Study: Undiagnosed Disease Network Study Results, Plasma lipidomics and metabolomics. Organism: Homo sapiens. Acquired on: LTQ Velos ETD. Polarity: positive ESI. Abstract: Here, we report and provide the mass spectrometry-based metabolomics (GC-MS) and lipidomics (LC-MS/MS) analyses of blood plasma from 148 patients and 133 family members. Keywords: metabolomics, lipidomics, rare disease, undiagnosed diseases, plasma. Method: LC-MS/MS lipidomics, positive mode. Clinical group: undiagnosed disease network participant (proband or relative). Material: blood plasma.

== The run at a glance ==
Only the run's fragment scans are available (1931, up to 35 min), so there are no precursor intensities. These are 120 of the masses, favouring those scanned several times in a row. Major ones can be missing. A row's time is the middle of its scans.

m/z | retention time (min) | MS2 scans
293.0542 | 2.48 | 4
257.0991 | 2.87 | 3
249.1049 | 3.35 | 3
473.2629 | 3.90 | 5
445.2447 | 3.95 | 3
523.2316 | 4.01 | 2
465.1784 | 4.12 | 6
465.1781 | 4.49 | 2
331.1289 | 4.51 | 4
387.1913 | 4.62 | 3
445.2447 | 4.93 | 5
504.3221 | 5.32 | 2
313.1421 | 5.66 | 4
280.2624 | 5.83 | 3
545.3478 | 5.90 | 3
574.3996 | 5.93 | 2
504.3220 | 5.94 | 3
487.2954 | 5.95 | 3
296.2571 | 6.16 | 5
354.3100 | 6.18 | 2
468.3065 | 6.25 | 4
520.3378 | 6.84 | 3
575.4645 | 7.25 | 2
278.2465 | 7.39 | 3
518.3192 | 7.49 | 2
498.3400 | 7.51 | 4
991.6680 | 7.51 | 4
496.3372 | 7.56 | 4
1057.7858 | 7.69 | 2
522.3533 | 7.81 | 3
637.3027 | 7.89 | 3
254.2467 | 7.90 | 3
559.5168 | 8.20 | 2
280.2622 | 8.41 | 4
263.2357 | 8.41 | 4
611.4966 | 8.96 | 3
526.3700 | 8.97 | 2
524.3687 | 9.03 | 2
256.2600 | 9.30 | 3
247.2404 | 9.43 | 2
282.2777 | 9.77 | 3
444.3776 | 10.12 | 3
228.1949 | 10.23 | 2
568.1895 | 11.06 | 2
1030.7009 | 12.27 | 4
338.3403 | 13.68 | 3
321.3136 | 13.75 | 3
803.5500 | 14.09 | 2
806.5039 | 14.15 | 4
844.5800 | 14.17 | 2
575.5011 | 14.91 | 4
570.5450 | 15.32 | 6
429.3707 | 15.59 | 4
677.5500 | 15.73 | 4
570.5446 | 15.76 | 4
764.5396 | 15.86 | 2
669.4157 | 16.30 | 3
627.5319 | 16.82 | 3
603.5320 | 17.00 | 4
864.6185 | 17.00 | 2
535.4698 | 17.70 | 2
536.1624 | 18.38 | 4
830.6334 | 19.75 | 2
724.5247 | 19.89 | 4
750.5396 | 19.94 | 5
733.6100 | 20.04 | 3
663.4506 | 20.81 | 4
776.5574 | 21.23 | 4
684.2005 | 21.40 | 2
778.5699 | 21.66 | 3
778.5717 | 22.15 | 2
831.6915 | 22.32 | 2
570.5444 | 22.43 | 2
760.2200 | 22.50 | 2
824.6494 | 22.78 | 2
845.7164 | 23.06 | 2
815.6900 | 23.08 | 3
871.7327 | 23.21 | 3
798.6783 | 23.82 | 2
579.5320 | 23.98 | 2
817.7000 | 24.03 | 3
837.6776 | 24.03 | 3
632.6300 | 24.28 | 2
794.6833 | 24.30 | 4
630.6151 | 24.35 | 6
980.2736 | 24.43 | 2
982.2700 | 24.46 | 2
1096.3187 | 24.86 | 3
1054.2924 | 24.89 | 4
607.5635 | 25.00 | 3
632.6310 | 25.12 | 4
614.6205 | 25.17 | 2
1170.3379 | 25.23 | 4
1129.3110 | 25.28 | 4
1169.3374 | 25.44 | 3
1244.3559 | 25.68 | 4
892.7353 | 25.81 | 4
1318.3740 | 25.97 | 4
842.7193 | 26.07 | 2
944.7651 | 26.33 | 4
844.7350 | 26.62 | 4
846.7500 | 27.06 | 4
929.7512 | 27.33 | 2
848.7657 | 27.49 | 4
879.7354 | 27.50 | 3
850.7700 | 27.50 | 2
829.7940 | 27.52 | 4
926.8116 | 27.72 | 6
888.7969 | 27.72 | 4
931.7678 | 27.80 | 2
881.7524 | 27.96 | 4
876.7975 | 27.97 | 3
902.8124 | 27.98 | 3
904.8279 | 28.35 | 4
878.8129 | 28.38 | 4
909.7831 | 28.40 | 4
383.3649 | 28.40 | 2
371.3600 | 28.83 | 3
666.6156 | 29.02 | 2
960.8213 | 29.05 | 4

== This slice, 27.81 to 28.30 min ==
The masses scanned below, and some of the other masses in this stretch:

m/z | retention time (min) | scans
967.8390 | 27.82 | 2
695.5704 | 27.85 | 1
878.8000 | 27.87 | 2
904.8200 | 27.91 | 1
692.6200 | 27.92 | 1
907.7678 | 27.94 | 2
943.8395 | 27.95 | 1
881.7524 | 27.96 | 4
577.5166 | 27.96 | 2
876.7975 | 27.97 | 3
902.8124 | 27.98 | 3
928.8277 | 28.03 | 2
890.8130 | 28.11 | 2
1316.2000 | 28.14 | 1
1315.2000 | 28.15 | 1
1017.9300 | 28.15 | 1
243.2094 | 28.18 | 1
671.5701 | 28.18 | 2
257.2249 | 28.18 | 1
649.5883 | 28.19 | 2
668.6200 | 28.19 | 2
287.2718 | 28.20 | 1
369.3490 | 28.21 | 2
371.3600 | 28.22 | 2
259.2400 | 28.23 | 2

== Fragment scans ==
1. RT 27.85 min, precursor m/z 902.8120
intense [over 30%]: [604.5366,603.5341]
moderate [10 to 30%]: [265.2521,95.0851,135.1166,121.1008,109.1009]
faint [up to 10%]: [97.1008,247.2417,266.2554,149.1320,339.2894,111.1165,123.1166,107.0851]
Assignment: Lipid: TG 54:3 (C57H104O6, [M+NH4]+).
Assigned peaks: 603.5341 = C39H71O4+ | 339.2894 = C21H39O3+ | 265.2521 = C18H33O+ | 247.2417 = C18H31+ | 149.1320 = C11H17+ | 135.1166 = C10H15+ | 121.1008 = C9H13+ | 111.1165 = C8H15+ | 109.1009 = C8H13+ | 97.1008 = C7H13+ | 95.0851 = C7H11+

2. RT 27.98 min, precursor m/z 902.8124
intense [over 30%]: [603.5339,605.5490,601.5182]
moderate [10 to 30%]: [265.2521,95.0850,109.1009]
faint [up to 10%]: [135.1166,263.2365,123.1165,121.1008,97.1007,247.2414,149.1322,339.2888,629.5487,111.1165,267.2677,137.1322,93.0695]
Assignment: Level 3: TG 54:3 | C57H104O6 | [M+NH4]+.
Assigned peaks: 629.5487 = C41H73O4+ | 605.5490 = C39H73O4+ | 603.5339 = C39H71O4+ | 601.5182 = C39H69O4+ | 339.2888 = C21H39O3+ | 265.2521 = C18H33O+ | 263.2365 = C18H31O+ | 247.2414 = C18H31+ | 149.1322 = C11H17+ | 135.1166 = C10H15+ | 123.1165 = C9H15+ | 121.1008 = C9H13+ | 109.1009 = C8H13+ | 97.1007 = C7H13+ | 95.0850 = C7H11+

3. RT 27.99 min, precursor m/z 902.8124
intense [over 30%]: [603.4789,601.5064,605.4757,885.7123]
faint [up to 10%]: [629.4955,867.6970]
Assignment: Ion formula C57H108NO6+; adduct and structure open. A better scan would help confirm this. Much of the strong signal is not assigned to this ion.

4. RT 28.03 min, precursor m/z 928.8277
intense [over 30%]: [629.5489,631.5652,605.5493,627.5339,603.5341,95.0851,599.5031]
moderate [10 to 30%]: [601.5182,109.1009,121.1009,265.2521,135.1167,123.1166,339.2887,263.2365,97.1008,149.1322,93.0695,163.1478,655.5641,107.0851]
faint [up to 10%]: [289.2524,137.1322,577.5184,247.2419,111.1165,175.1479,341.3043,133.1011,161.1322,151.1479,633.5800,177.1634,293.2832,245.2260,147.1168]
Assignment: [M+NH4]+ of TG 56:4, C59H106O6 (rule-based lipid annotation).
Assigned peaks: 655.5641 = C43H75O4+ | 633.5800 = C41H77O4+ | 631.5652 = C41H75O4+ | 629.5489 = C41H73O4+ | 627.5339 = C41H71O4+ | 605.5493 = C39H73O4+ | 603.5341 = C39H71O4+ | 601.5182 = C39H69O4+ | 599.5031 = C39H67O4+ | 577.5184 = C37H69O4+ | 341.3043 = C21H41O3+ | 339.2887 = C21H39O3+ | 293.2832 = C20H37O+ | 289.2524 = C20H33O+ | 265.2521 = C18H33O+ | 263.2365 = C18H31O+ | 247.2419 = C18H31+ | 245.2260 = C18H29+ | 177.1634 = C13H21+ | 175.1479 = C13H19+ | 163.1478 = C12H19+ | 161.1322 = C12H17+ | 151.1479 = C11H19+ | 149.1322 = C11H17+ | 147.1168 = C11H15+ | 137.1322 = C10H17+ | 135.1167 = C10H15+ | 133.1011 = C10H13+ | 123.1166 = C9H15+ | 121.1009 = C9H13+ | 111.1165 = C8H15+ | 109.1009 = C8H13+ | 107.0851 = C8H11+ | 97.1008 = C7H13+ | 95.0851 = C7H11+ | 93.0695 = C7H9+

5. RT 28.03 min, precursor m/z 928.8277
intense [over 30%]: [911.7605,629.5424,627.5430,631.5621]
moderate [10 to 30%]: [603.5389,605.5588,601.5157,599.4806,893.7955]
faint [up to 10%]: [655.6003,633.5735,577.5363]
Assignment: Ion formula C59H110NO6+; adduct and structure open.

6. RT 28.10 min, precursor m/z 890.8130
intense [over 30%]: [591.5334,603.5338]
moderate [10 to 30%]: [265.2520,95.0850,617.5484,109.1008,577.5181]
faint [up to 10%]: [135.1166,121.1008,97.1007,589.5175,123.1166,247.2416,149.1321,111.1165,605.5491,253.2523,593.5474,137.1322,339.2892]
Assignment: Lipid: TG 53:2 (C56H104O6, [M+NH4]+).
Assigned peaks: 617.5484 = C40H73O4+ | 603.5338 = C39H71O4+ | 591.5334 = C38H71O4+ | 589.5175 = C38H69O4+ | 577.5181 = C37H69O4+ | 265.2520 = C18H33O+ | 247.2416 = C18H31+ | 149.1321 = C11H17+ | 135.1166 = C10H15+ | 123.1166 = C9H15+ | 121.1008 = C9H13+ | 111.1165 = C8H15+ | 109.1008 = C8H13+ | 97.1007 = C7H13+ | 95.0850 = C7H11+

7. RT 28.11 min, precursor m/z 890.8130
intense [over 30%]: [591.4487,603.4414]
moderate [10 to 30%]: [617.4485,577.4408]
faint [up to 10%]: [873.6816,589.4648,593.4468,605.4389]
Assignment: Ion formula C56H108NO6+; adduct and structure open. A better scan would help confirm this. Much of the strong signal is not assigned to this ion.

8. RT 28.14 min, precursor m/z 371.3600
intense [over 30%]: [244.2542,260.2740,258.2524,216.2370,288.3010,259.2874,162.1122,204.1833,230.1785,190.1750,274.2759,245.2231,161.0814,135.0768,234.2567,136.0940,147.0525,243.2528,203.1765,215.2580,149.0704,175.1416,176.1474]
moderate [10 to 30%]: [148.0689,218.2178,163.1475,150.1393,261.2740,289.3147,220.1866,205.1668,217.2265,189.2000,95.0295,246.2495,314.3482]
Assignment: Fragments with one fitting formula: 163.1475 C12H19+, 162.1122 C7H16NO3+.

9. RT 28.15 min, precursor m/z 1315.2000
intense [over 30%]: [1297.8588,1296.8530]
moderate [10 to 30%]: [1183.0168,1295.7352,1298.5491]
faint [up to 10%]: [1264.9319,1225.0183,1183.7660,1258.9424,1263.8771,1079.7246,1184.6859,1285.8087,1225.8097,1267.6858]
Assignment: Ion formula probably C90H156NO4+. This ion alone may not settle the call. Much of the strong signal is not assigned to this ion.

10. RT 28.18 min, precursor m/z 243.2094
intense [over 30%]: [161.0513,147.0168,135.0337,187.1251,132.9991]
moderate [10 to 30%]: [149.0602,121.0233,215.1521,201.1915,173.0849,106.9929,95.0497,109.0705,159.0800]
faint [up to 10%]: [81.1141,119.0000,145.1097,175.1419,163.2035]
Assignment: Ion formula C18H27+; adduct and structure open. A better scan would help confirm this. Much of the strong signal is not assigned to this ion.

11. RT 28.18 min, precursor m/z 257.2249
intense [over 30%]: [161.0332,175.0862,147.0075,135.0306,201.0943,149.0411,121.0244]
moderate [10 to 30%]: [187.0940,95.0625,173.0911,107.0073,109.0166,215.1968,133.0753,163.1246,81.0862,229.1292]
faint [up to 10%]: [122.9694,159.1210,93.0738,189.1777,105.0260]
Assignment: Ion formula C19H29+; adduct and structure open. A better scan would help confirm this. Much of the strong signal is not assigned to this ion.

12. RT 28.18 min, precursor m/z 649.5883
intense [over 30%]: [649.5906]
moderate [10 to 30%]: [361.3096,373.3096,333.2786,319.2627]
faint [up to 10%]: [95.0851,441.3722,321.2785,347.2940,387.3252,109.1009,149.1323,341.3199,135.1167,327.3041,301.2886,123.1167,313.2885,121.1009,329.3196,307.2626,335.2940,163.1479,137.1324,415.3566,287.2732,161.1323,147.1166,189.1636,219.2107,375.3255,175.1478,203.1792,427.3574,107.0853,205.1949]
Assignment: Ion formula probably C45H77O2+.
Assigned peaks: 649.5906 = C45H77O2+ precursor | 441.3722 = C30H49O2+ | 427.3574 = C29H47O2+ | 415.3566 = C28H47O2+ | 387.3252 = C26H43O2+ | 375.3255 = C25H43O2+ | 373.3096 = C25H41O2+ | 361.3096 = C24H41O2+ | 347.2940 = C23H39O2+ | 341.3199 = C25H41+ | 335.2940 = C22H39O2+ | 333.2786 = C22H37O2+ | 329.3196 = C24H41+ | 327.3041 = C24H39+ | 321.2785 = C21H37O2+ | 319.2627 = C21H35O2+ | 313.2885 = C23H37+ | 307.2626 = C20H35O2+ | 301.2886 = C22H37+ | 287.2732 = C21H35+ | 219.2107 = C16H27+ | 205.1949 = C15H25+ | 203.1792 = C15H23+ | 189.1636 = C14H21+ | 175.1478 = C13H19+ | 163.1479 = C12H19+ | 161.1323 = C12H17+ | 149.1323 = C11H17+ | 147.1166 = C11H15+ | 137.1324 = C10H17+ | 135.1167 = C10H15+ | 123.1167 = C9H15+ | 121.1009 = C9H13+ | 109.1009 = C8H13+ | 107.0853 = C8H11+ | 95.0851 = C7H11+

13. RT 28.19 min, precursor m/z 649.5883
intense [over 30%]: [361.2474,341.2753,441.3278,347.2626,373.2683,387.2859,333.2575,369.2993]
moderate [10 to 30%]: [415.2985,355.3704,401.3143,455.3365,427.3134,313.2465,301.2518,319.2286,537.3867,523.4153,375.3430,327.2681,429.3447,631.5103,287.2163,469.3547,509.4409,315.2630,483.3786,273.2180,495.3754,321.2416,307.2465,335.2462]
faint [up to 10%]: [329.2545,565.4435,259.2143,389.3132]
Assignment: Ion formula probably C45H77O2+. A better scan would help confirm this. Much of the strong signal is not assigned to this ion.

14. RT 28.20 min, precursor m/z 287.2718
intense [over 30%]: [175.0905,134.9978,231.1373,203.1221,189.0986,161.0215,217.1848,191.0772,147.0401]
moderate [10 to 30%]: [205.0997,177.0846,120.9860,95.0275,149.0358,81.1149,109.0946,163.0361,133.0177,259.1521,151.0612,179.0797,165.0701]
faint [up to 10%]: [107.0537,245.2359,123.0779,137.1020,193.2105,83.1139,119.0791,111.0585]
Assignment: Ion formula C21H35+; adduct and structure open. A better scan would help confirm this. Much of the strong signal is not assigned to this ion.

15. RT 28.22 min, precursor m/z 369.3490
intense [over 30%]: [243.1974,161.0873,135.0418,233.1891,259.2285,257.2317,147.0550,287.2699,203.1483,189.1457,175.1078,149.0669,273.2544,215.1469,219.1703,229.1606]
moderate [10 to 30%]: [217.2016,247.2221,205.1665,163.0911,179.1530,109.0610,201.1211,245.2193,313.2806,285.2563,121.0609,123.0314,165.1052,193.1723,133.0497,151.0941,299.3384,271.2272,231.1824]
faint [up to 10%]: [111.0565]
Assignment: Ion formula C27H45+; adduct and structure open. A better scan would help confirm this. Much of the strong signal is not assigned to this ion.

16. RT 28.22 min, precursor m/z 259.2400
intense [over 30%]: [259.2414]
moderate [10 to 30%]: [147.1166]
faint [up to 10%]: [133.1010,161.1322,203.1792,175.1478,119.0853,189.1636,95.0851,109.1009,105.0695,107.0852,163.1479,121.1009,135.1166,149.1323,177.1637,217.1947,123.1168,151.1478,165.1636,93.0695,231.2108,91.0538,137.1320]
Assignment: Ion formula C19H31+; adduct and structure open.
Assigned peaks: 259.2414 = C19H31+ precursor | 231.2108 = C17H27+ (C2H4 lost) | 217.1947 = C16H25+ (C3H6 lost) | 203.1792 = C15H23+ (C4H8 lost) | 189.1636 = C14H21+ (C5H10 lost) | 177.1637 = C13H21+ (C6H10 lost) | 175.1478 = C13H19+ (C6H12 lost) | 165.1636 = C12H21+ (C7H10 lost) | 163.1479 = C12H19+ (C7H12 lost) | 161.1322 = C12H17+ (C7H14 lost) | 151.1478 = C11H19+ | 149.1323 = C11H17+ | 147.1166 = C11H15+ | 135.1166 = C10H15+ | 133.1010 = C10H13+ | 123.1168 = C9H15+ | 121.1009 = C9H13+ | 119.0853 = C9H11+ | 109.1009 = C8H13+ | 107.0852 = C8H11+ | 105.0695 = C8H9+ | 95.0851 = C7H11+ | 93.0695 = C7H9+

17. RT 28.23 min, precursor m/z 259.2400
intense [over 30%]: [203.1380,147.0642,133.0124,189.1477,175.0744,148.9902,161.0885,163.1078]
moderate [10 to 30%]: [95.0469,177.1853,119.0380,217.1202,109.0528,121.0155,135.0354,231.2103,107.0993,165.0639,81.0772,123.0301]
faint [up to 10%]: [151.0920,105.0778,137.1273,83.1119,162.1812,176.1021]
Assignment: Ion formula C19H31+; adduct and structure open. A better scan would help confirm this. Much of the strong signal is not assigned to this ion.

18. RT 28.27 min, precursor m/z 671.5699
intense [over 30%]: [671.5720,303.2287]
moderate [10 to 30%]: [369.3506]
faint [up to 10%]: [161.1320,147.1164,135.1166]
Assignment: Tentatively the lipid CE 18:2 (C45H76O2, [M+Na]+).
Assigned peaks: 671.5720 = C45H76NaO2+ precursor | 369.3506 = C27H45+ | 303.2287 = C18H32NaO2+ | 161.1320 = C12H17+ | 147.1164 = C11H15+

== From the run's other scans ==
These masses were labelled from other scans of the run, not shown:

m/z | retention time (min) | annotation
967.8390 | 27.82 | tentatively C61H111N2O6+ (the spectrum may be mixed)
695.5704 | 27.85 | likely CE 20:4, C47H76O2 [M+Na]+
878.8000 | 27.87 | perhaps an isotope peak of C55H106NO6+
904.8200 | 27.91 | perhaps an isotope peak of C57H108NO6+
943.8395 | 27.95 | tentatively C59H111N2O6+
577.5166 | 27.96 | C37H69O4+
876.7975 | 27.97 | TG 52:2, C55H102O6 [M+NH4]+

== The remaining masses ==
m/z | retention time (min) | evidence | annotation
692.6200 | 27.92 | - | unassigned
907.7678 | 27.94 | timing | probably [M+Na]+ of the molecule that gives 902.8124 (TG 54:3)
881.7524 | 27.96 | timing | probably [M+Na]+ of the molecule that gives 876.7975 (TG 52:2)
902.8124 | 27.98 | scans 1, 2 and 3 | TG 54:3, C57H104O6 [M+NH4]+
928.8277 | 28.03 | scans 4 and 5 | TG 56:4, C59H106O6 [M+NH4]+
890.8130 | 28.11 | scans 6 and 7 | TG 53:2, C56H104O6 [M+NH4]+
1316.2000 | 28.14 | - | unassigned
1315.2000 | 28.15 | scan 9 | tentatively C90H156NO4+ (the spectrum may be mixed)
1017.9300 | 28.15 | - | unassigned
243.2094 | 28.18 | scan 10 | probably C18H27+ (the spectrum may be mixed)
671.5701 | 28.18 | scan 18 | tentatively CE 18:2, C45H76O2 [M+Na]+
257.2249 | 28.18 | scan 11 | probably C19H29+ (the spectrum may be mixed)
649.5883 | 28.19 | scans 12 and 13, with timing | probably [M+H]+ of the molecule that gives 671.5701 (tentatively CE 18:2)
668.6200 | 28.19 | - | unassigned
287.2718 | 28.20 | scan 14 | probably C21H35+ (the spectrum may be mixed)
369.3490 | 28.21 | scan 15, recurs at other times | probably C27H45+ (the spectrum may be mixed) (perhaps background, or a peak's tail)
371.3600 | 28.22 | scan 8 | unassigned
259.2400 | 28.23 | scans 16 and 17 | C19H31+

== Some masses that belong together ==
- At 27.97 min, 2 masses probably come from one molecule, TG 52:2 (C55H102O6): 876.7975 [M+NH4]+ and 881.7524 [M+Na]+.
- At 27.98 min, 2 masses probably come from one molecule, TG 54:3 (C57H104O6): 902.8124 [M+NH4]+ and 907.7678 [M+Na]+.
- At 28.18 min, 2 masses probably come from one molecule, tentatively CE 18:2 (C45H76O2): 671.5701 [M+Na]+ and 649.5883 [M+H]+.